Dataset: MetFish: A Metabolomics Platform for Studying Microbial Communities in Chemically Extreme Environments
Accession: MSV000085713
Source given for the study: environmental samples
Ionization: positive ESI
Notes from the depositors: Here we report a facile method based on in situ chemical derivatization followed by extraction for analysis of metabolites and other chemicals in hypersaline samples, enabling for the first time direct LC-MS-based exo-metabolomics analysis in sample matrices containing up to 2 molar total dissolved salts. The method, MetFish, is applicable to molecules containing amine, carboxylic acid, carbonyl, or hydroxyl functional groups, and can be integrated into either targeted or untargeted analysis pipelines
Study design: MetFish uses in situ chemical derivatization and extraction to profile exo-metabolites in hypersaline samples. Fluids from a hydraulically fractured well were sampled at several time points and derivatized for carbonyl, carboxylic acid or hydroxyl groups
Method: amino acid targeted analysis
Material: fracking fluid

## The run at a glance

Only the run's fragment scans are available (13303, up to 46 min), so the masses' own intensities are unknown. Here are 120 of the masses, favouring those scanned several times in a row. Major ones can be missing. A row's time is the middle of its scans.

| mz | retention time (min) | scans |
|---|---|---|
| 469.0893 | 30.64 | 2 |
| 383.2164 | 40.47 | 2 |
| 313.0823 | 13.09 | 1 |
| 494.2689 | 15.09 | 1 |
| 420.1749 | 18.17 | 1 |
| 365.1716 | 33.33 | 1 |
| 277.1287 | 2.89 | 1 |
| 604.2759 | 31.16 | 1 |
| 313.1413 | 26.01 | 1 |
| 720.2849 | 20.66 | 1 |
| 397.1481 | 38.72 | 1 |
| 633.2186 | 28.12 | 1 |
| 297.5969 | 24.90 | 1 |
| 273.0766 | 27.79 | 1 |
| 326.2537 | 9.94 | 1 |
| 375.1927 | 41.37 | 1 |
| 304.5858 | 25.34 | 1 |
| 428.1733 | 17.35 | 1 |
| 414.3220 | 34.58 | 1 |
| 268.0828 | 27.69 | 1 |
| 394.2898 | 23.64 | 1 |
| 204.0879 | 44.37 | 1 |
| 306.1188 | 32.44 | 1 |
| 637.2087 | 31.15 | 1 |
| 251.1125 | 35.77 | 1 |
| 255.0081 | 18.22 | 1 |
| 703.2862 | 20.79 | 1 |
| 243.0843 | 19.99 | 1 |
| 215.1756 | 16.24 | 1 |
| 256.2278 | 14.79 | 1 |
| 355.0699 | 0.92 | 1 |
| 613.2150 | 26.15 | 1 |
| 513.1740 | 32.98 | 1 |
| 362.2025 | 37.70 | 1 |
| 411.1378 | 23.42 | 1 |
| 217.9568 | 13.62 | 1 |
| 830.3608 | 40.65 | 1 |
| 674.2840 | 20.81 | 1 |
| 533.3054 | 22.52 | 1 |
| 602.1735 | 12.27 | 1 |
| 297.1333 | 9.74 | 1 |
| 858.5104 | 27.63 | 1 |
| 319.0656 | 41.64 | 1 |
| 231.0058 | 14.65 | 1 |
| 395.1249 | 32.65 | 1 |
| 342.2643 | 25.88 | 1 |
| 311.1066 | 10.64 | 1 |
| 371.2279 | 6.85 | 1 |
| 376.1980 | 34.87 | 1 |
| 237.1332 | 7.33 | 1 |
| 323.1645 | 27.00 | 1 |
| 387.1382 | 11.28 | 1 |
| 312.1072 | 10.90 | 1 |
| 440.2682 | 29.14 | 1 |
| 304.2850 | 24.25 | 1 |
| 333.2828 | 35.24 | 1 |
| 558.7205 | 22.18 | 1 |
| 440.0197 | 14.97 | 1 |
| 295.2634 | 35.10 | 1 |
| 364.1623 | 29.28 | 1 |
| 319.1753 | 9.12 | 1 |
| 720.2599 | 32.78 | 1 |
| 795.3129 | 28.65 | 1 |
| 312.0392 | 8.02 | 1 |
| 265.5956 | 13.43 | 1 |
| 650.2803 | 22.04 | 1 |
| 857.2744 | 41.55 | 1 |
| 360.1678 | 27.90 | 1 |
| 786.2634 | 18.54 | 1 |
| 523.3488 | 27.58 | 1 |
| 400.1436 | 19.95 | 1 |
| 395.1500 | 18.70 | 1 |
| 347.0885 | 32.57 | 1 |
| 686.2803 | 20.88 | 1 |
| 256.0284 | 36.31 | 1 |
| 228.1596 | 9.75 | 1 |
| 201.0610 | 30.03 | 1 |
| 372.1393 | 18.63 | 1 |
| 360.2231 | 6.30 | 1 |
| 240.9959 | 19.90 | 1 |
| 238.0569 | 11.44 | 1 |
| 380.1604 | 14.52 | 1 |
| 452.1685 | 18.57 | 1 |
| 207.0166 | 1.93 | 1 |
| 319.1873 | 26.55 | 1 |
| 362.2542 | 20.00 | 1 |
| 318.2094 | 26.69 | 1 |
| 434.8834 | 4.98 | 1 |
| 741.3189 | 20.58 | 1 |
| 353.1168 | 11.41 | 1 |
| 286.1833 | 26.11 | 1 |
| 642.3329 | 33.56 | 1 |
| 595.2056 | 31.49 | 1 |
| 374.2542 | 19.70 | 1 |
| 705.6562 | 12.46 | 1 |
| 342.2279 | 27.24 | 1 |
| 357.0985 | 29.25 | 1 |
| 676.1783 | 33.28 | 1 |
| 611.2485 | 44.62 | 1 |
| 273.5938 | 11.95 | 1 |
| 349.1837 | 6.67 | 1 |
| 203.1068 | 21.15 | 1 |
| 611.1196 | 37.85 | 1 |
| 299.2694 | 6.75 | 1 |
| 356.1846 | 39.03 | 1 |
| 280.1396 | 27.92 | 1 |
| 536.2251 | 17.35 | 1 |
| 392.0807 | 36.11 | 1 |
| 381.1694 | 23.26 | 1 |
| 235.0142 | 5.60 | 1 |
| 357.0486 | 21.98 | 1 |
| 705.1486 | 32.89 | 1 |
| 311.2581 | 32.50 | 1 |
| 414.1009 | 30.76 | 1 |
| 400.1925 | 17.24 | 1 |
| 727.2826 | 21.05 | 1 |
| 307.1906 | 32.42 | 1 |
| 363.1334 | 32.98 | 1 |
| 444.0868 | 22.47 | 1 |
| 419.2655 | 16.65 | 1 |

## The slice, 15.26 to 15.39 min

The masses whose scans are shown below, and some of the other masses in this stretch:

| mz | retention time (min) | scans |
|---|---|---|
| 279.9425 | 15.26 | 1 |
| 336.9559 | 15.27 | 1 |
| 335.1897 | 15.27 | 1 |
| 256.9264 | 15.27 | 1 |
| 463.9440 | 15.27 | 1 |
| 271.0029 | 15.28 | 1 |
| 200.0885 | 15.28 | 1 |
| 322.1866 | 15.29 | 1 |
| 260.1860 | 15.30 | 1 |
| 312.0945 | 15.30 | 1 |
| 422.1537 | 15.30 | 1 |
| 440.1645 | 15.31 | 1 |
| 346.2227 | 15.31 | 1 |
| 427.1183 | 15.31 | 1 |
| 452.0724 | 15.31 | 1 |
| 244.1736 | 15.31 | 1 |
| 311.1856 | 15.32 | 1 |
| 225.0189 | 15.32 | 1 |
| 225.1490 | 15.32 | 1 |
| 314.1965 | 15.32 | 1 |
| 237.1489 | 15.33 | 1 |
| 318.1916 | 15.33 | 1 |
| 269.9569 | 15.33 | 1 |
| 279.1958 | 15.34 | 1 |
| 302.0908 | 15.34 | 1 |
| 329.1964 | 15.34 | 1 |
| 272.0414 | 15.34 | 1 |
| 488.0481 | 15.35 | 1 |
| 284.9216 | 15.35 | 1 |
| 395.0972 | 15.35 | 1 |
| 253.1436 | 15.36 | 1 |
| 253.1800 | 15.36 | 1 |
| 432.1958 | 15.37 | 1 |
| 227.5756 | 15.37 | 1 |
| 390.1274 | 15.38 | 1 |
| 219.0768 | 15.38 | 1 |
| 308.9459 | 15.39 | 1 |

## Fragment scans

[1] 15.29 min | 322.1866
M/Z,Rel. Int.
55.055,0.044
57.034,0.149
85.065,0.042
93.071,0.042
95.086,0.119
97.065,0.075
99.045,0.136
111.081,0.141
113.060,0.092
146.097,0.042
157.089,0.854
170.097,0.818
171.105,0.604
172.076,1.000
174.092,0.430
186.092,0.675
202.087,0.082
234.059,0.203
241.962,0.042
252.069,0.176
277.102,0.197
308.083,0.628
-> Tentative composition C14H28NO7+.
Peaks:
- 55.055 = C4H7+
- 57.034 = C3H5O+
- 85.065 = C5H9O+
- 93.071 = C7H9+
- 95.086 = C7H11+
- 97.065 = C6H9O+
- 99.045 = C5H7O2+
- 111.081 = C7H11O+
- 113.060 = C6H9O2+
- 157.089 = C11H11N+•
- 172.076 = C11H10NO+

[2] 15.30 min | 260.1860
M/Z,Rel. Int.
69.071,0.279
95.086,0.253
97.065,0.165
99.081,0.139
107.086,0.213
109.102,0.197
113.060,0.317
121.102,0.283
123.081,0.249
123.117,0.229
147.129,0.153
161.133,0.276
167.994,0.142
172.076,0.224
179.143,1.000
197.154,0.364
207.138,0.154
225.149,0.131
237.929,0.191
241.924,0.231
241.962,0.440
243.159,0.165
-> C13H26NO4+; most likely C13H22O4 as [M+NH4]+. No structure assigned.
Peaks:
- 69.071 = C5H9+
- 95.086 = C7H11+
- 97.065 = C6H9O+
- 99.081 = C6H11O+
- 107.086 = C8H11+
- 109.102 = C8H13+
- 113.060 = C6H9O2+
- 121.102 = C9H13+
- 123.081 = C8H11O+
- 123.117 = C9H15+
- 161.133 = C12H17+
- 179.143 = C12H19O+
- 197.154 = C12H21O2+ loss of CH5NO2
- 207.138 = C13H19O2+ loss of 2 H2O + NH3

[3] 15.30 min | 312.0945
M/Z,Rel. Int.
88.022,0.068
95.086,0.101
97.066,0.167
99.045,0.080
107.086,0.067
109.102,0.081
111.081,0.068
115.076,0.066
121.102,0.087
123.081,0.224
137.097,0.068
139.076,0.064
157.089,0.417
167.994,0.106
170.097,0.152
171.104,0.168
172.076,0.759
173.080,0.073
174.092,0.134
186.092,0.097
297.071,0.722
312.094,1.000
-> By mass alone: 121.102 C9H13+, 115.076 C6H11O2+, 111.081 C7H11O+, 109.102 C8H13+, 107.086 C8H11+, 99.045 C5H7O2+, 97.066 C6H9O+, 95.086 C7H11+.

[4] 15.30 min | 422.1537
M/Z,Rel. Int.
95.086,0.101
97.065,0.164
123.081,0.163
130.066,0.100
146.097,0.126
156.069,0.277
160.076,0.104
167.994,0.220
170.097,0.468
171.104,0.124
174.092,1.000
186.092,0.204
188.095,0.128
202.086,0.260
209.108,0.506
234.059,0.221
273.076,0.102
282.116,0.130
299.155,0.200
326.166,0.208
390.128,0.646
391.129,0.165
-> Precursor loses CH4O to 390.128. Ranked ion formulas (unconfirmed): C23H24N3O3S+ 0.64. The first would be C23H23N3O3S as [M+H]+. If C23H24N3O3S+: fragment formulas: 390.128 C22H20N3O2S+, 326.166 C22H20N3+, 299.155 C21H19N2+, 273.076 C19H13S+, 234.059 C12H12NO2S+, 209.108 C14H13N2+, 202.086 C12H12NO2+, 186.092 C12H12NO+, 160.076 C10H10NO+, 146.097 C10H12N+, 130.066 C9H8N+, 123.081 C8H11O+, 97.065 C6H9O+, 95.086 C7H11+.

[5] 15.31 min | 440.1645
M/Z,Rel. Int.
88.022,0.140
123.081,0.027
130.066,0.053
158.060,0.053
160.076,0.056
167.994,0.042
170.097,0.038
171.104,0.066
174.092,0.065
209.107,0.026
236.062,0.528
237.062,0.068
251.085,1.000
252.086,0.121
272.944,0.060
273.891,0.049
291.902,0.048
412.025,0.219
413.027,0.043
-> Tentative composition C23H26N3O4S+.
Peaks:
- 88.022 = C3H6NS+
- 130.066 = C9H8N+
- 158.060 = C10H8NO+
- 160.076 = C10H10NO+
- 236.062 = C11H12N2O2S+•
- 251.085 = C12H15N2O2S+

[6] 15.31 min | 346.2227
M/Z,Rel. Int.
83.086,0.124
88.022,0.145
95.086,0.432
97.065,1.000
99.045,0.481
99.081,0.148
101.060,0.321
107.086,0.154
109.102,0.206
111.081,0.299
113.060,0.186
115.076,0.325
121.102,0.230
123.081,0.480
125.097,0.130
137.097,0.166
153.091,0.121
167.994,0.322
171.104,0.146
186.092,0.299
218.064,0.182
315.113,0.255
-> Tentative composition C17H32NO6+.
Peaks:
- 83.086 = C6H11+
- 95.086 = C7H11+
- 97.065 = C6H9O+
- 99.045 = C5H7O2+
- 99.081 = C6H11O+
- 101.060 = C5H9O2+
- 107.086 = C8H11+
- 109.102 = C8H13+
- 111.081 = C7H11O+
- 113.060 = C6H9O2+
- 115.076 = C6H11O2+
- 121.102 = C9H13+
- 123.081 = C8H11O+
- 125.097 = C8H13O+
- 137.097 = C9H13O+
- 153.091 = C9H13O2+
- 186.092 = C12H12NO+

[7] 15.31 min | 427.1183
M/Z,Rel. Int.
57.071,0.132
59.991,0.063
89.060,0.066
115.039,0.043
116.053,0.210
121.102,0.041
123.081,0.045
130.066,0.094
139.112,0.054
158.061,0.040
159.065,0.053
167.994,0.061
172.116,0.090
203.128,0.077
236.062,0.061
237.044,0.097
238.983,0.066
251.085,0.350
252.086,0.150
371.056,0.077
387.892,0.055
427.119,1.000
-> Precursor loses C4H8 to 371.056. By mass alone: 130.066 C9H8N+, 123.081 C8H11O+, 121.102 C9H13+, 115.039 C5H7O3+, 89.060 C4H9O2+, 57.071 C4H9+. Often a marker: 130.066 (indole methylene), 89.060 (polyethylene glycol unit); isomers are possible. Ranked ion formulas (unconfirmed): C18H23N2O8S+ 0.20.

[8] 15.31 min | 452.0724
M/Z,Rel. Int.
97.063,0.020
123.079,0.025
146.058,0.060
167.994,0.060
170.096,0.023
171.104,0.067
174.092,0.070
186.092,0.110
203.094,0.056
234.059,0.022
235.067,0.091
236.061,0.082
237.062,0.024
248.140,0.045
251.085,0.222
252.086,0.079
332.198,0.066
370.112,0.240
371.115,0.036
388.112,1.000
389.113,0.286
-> No annotation.

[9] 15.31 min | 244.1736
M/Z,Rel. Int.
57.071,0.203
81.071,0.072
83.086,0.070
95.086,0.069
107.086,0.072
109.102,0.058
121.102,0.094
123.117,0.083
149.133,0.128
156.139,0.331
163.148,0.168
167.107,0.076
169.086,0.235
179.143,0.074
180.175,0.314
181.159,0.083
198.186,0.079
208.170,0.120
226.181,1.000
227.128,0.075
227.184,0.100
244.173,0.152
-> By mass alone: 123.117 C9H15+, 109.102 C8H13+, 95.086 C7H11+, 83.086 C6H11+, 81.071 C6H9+, 57.071 C4H9+.

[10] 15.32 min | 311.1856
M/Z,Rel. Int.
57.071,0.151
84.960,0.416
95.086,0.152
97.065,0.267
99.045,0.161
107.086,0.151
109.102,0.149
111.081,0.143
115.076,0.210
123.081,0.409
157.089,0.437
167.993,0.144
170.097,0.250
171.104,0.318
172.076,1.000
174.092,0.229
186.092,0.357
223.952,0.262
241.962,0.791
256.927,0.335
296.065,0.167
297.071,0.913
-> By mass alone: 123.081 C8H11O+, 115.076 C6H11O2+, 111.081 C7H11O+, 109.102 C8H13+, 107.086 C8H11+, 99.045 C5H7O2+, 97.065 C6H9O+, 95.086 C7H11+, 57.071 C4H9+.

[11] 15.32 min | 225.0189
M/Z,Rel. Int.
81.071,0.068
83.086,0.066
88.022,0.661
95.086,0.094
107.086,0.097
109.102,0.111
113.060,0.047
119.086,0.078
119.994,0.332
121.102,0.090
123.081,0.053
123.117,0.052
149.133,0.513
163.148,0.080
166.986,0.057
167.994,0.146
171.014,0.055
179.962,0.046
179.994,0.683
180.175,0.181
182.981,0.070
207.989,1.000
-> Unassigned.

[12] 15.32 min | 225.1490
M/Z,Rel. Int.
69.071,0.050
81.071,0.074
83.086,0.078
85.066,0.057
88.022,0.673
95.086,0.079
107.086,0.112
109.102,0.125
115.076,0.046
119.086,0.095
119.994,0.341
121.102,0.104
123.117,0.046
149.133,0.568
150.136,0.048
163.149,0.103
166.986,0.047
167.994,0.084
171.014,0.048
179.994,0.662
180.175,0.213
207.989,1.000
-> Tentative composition C13H21O3+. Much of the strong signal is not assigned to this ion.

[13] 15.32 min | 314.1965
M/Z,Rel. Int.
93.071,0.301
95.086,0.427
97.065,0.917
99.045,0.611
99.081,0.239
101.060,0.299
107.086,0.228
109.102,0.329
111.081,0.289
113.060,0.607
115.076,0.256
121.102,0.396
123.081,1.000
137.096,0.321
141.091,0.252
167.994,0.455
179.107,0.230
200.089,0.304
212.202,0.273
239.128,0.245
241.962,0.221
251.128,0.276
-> Tentative composition C16H28NO5+.
Peaks:
- 93.071 = C7H9+
- 95.086 = C7H11+
- 97.065 = C6H9O+
- 99.045 = C5H7O2+
- 99.081 = C6H11O+
- 101.060 = C5H9O2+
- 107.086 = C8H11+
- 109.102 = C8H13+
- 111.081 = C7H11O+
- 113.060 = C6H9O2+
- 115.076 = C6H11O2+
- 121.102 = C9H13+
- 123.081 = C8H11O+
- 137.096 = C9H13O+
- 141.091 = C8H13O2+
- 179.107 = C11H15O2+
- 212.202 = C13H26NO+
- 251.128 = C14H19O4+

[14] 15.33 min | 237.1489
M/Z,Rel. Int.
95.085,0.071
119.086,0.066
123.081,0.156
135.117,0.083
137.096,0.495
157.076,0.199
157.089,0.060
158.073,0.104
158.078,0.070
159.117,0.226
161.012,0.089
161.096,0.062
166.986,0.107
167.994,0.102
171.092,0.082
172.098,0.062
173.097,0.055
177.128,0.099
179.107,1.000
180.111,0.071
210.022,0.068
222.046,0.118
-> C14H21O3+; most likely C14H20O3 as [M+H]+. No structure assigned.
Possible structures for C14H20O3 [M+H]+ (probability):
- CC(=O)C=C(C)C12OOC(C=C1C)CC2(C)C (0.47)
- CC(=O)C=C(C)C12OC1(C)C1OC1CC2(C)C (0.12)
- 4-[5-(4-oxopentan-2-yl)furan-2-yl]pentan-2-one, CC(=O)CC(C)c1ccc(C(C)CC(C)=O)o1 (0.10)
- not listed (0.31)
Peaks:
- 95.085 = C7H11+
- 119.086 = C9H11+
- 123.081 = C8H11O+
- 135.117 = C10H15+
- 137.096 = C9H13O+
- 158.073 = C11H10O+•
- 159.117 = C12H15+ loss of C2H6O3
- 161.096 = C11H13O+ loss of C3H8O2
- 173.097 = C12H13O+
- 177.128 = C12H17O+ loss of C2H4O2
- 179.107 = C11H15O2+ loss of C3H6O

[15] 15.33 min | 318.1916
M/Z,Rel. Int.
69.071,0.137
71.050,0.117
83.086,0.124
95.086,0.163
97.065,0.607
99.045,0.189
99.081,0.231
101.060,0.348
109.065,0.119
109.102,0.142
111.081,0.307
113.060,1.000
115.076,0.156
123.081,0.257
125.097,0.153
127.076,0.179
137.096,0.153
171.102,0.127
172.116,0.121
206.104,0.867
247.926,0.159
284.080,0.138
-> Tentative composition C15H28NO6+.
Peaks:
- 69.071 = C5H9+
- 71.050 = C4H7O+
- 83.086 = C6H11+
- 95.086 = C7H11+
- 97.065 = C6H9O+
- 99.045 = C5H7O2+
- 99.081 = C6H11O+
- 101.060 = C5H9O2+
- 109.065 = C7H9O+
- 109.102 = C8H13+
- 111.081 = C7H11O+
- 113.060 = C6H9O2+
- 115.076 = C6H11O2+
- 123.081 = C8H11O+
- 125.097 = C8H13O+
- 127.076 = C7H11O2+
- 137.096 = C9H13O+
- 206.104 = C8H16NO5+

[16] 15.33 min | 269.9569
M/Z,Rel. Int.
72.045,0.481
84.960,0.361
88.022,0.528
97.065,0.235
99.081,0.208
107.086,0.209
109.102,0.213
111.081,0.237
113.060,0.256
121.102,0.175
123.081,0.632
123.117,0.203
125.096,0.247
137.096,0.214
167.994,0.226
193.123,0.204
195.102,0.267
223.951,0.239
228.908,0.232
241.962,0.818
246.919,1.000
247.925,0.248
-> Precursor loses CO to 241.962, CH2O2 to 223.951.

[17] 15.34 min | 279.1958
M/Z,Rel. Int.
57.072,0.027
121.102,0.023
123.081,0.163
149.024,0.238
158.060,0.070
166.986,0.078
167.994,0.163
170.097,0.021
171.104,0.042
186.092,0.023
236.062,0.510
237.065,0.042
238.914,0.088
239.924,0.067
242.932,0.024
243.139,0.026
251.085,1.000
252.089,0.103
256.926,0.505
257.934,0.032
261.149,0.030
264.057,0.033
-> Tentative composition C17H27O3+. Much of the strong signal is not assigned to this ion.

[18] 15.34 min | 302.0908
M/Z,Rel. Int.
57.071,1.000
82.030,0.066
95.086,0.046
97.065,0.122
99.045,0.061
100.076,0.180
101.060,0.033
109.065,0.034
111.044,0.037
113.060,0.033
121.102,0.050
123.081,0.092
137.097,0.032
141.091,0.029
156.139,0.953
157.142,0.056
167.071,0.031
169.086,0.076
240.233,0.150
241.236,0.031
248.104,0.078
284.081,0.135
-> Precursor loses H2O to 284.081. Ranked ion formulas (unconfirmed): C9H20NO8S+ 0.84. If C9H20NO8S+: assigned ions: 284.081 C9H18NO7S+, 123.081 C8H11O+, 121.102 C9H13+, 100.076 C5H10NO+, 99.045 C5H7O2+, 97.065 C6H9O+, 95.086 C7H11+, 82.030 C4H4NO+, 57.071 C4H9+.

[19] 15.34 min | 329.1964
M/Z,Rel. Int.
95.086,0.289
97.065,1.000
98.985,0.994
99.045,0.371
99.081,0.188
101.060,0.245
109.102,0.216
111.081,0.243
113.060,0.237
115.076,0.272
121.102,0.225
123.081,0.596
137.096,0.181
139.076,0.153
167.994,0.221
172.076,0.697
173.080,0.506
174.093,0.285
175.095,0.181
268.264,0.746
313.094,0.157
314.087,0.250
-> Tentative composition C17H29O6+.
Peaks:
- 95.086 = C7H11+
- 97.065 = C6H9O+
- 99.045 = C5H7O2+
- 99.081 = C6H11O+
- 101.060 = C5H9O2+
- 109.102 = C8H13+
- 111.081 = C7H11O+
- 113.060 = C6H9O2+
- 115.076 = C6H11O2+
- 121.102 = C9H13+
- 123.081 = C8H11O+
- 137.096 = C9H13O+
- 139.076 = C8H11O2+

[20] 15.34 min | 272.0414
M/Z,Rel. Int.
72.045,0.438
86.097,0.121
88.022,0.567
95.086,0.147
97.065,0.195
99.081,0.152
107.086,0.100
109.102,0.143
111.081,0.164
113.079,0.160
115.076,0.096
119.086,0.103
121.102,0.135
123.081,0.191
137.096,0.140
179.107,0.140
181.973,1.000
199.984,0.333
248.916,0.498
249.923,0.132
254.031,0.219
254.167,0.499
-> Tentative composition C11H14NO3S2+.
Peaks:
- 72.045 = C3H6NO+
- 88.022 = C3H6NS+
- 95.086 = C7H11+
- 97.065 = C6H9O+
- 99.081 = C6H11O+
- 107.086 = C8H11+
- 109.102 = C8H13+
- 111.081 = C7H11O+
- 115.076 = C6H11O2+
- 119.086 = C9H11+
- 121.102 = C9H13+
- 123.081 = C8H11O+
- 137.096 = C9H13O+
- 181.973 = C7H4NOS2+ loss of C4H10O2
- 199.984 = C7H6NO2S2+ loss of C4H8O
- 254.031 = C11H12NO2S2+ loss of H2O

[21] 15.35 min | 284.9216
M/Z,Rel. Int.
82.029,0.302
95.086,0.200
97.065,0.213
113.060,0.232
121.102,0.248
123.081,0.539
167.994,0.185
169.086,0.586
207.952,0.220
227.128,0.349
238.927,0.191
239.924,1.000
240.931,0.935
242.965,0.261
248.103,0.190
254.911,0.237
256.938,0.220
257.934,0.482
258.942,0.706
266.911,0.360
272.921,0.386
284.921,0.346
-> Precursor loses CH2O to 254.911. By mass alone: 82.029 C4H4NO+.

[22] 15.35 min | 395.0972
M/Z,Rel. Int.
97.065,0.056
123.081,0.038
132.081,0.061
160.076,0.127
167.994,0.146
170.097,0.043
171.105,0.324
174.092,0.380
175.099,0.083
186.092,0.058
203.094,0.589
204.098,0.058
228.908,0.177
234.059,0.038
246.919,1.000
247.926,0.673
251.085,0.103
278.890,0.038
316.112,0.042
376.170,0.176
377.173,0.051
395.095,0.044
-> By mass alone: 132.081 C9H10N+, 97.065 C6H9O+.

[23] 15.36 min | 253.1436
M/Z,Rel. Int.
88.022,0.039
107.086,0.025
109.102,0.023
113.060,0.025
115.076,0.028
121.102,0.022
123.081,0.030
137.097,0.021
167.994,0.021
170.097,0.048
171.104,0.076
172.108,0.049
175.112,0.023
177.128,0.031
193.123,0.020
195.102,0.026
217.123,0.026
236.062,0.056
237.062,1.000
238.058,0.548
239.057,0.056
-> Tentative composition C14H21O4+. The call may need more than this one scan.

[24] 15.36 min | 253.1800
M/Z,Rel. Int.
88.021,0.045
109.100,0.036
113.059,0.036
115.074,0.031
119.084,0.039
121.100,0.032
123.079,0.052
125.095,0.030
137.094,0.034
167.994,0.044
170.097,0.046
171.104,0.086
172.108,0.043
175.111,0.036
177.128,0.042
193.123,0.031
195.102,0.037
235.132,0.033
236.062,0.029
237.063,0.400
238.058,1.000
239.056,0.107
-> Tentative composition C15H25O3+. The call may need more than this one scan.

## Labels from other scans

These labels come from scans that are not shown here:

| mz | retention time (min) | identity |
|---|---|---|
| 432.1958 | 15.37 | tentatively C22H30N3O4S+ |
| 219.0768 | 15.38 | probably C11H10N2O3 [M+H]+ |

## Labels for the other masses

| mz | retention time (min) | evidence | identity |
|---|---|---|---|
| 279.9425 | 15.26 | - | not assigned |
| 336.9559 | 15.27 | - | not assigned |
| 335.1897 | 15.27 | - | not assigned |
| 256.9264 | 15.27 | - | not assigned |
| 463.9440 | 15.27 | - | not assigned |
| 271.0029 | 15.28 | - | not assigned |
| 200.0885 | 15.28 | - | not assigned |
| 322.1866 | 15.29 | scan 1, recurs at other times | tentatively C14H28NO7+ (perhaps background, or a peak's tail) |
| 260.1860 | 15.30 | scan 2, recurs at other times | probably C13H22O4 [M+NH4]+ (perhaps background, or a peak's tail) |
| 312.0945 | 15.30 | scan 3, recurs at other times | not assigned (perhaps background, or a peak's tail) |
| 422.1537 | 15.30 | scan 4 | not assigned |
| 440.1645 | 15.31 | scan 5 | tentatively C23H26N3O4S+ |
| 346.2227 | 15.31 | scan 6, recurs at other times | tentatively C17H32NO6+ (perhaps background, or a peak's tail) |
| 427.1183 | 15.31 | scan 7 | not assigned |
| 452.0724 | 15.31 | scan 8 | not assigned |
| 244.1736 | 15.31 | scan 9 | not assigned |
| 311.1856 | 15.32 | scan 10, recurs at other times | not assigned (perhaps background, or a peak's tail) |
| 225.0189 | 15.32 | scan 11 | not assigned |
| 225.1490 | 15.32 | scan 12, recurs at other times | tentatively C13H21O3+ (the spectrum may be mixed) (perhaps background, or a peak's tail) |
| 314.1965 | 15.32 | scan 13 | tentatively C16H28NO5+ |
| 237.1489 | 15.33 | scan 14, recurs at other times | probably C14H20O3 [M+H]+ (perhaps background, or a peak's tail) |
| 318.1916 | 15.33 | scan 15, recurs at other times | tentatively C15H28NO6+ (perhaps background, or a peak's tail) |
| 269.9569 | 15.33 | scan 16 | not assigned |
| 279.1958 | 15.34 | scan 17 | tentatively C17H27O3+ (the spectrum may be mixed) |
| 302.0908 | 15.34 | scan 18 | not assigned |
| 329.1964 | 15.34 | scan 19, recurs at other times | tentatively C17H29O6+ (perhaps background, or a peak's tail) |
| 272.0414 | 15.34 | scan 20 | tentatively C11H14NO3S2+ |
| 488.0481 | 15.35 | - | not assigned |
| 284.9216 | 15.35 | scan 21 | not assigned |
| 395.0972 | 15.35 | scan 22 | not assigned |
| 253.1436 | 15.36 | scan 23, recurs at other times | tentatively C14H21O4+ (perhaps background, or a peak's tail) |
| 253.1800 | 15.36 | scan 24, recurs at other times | tentatively C15H25O3+ (perhaps background, or a peak's tail) |
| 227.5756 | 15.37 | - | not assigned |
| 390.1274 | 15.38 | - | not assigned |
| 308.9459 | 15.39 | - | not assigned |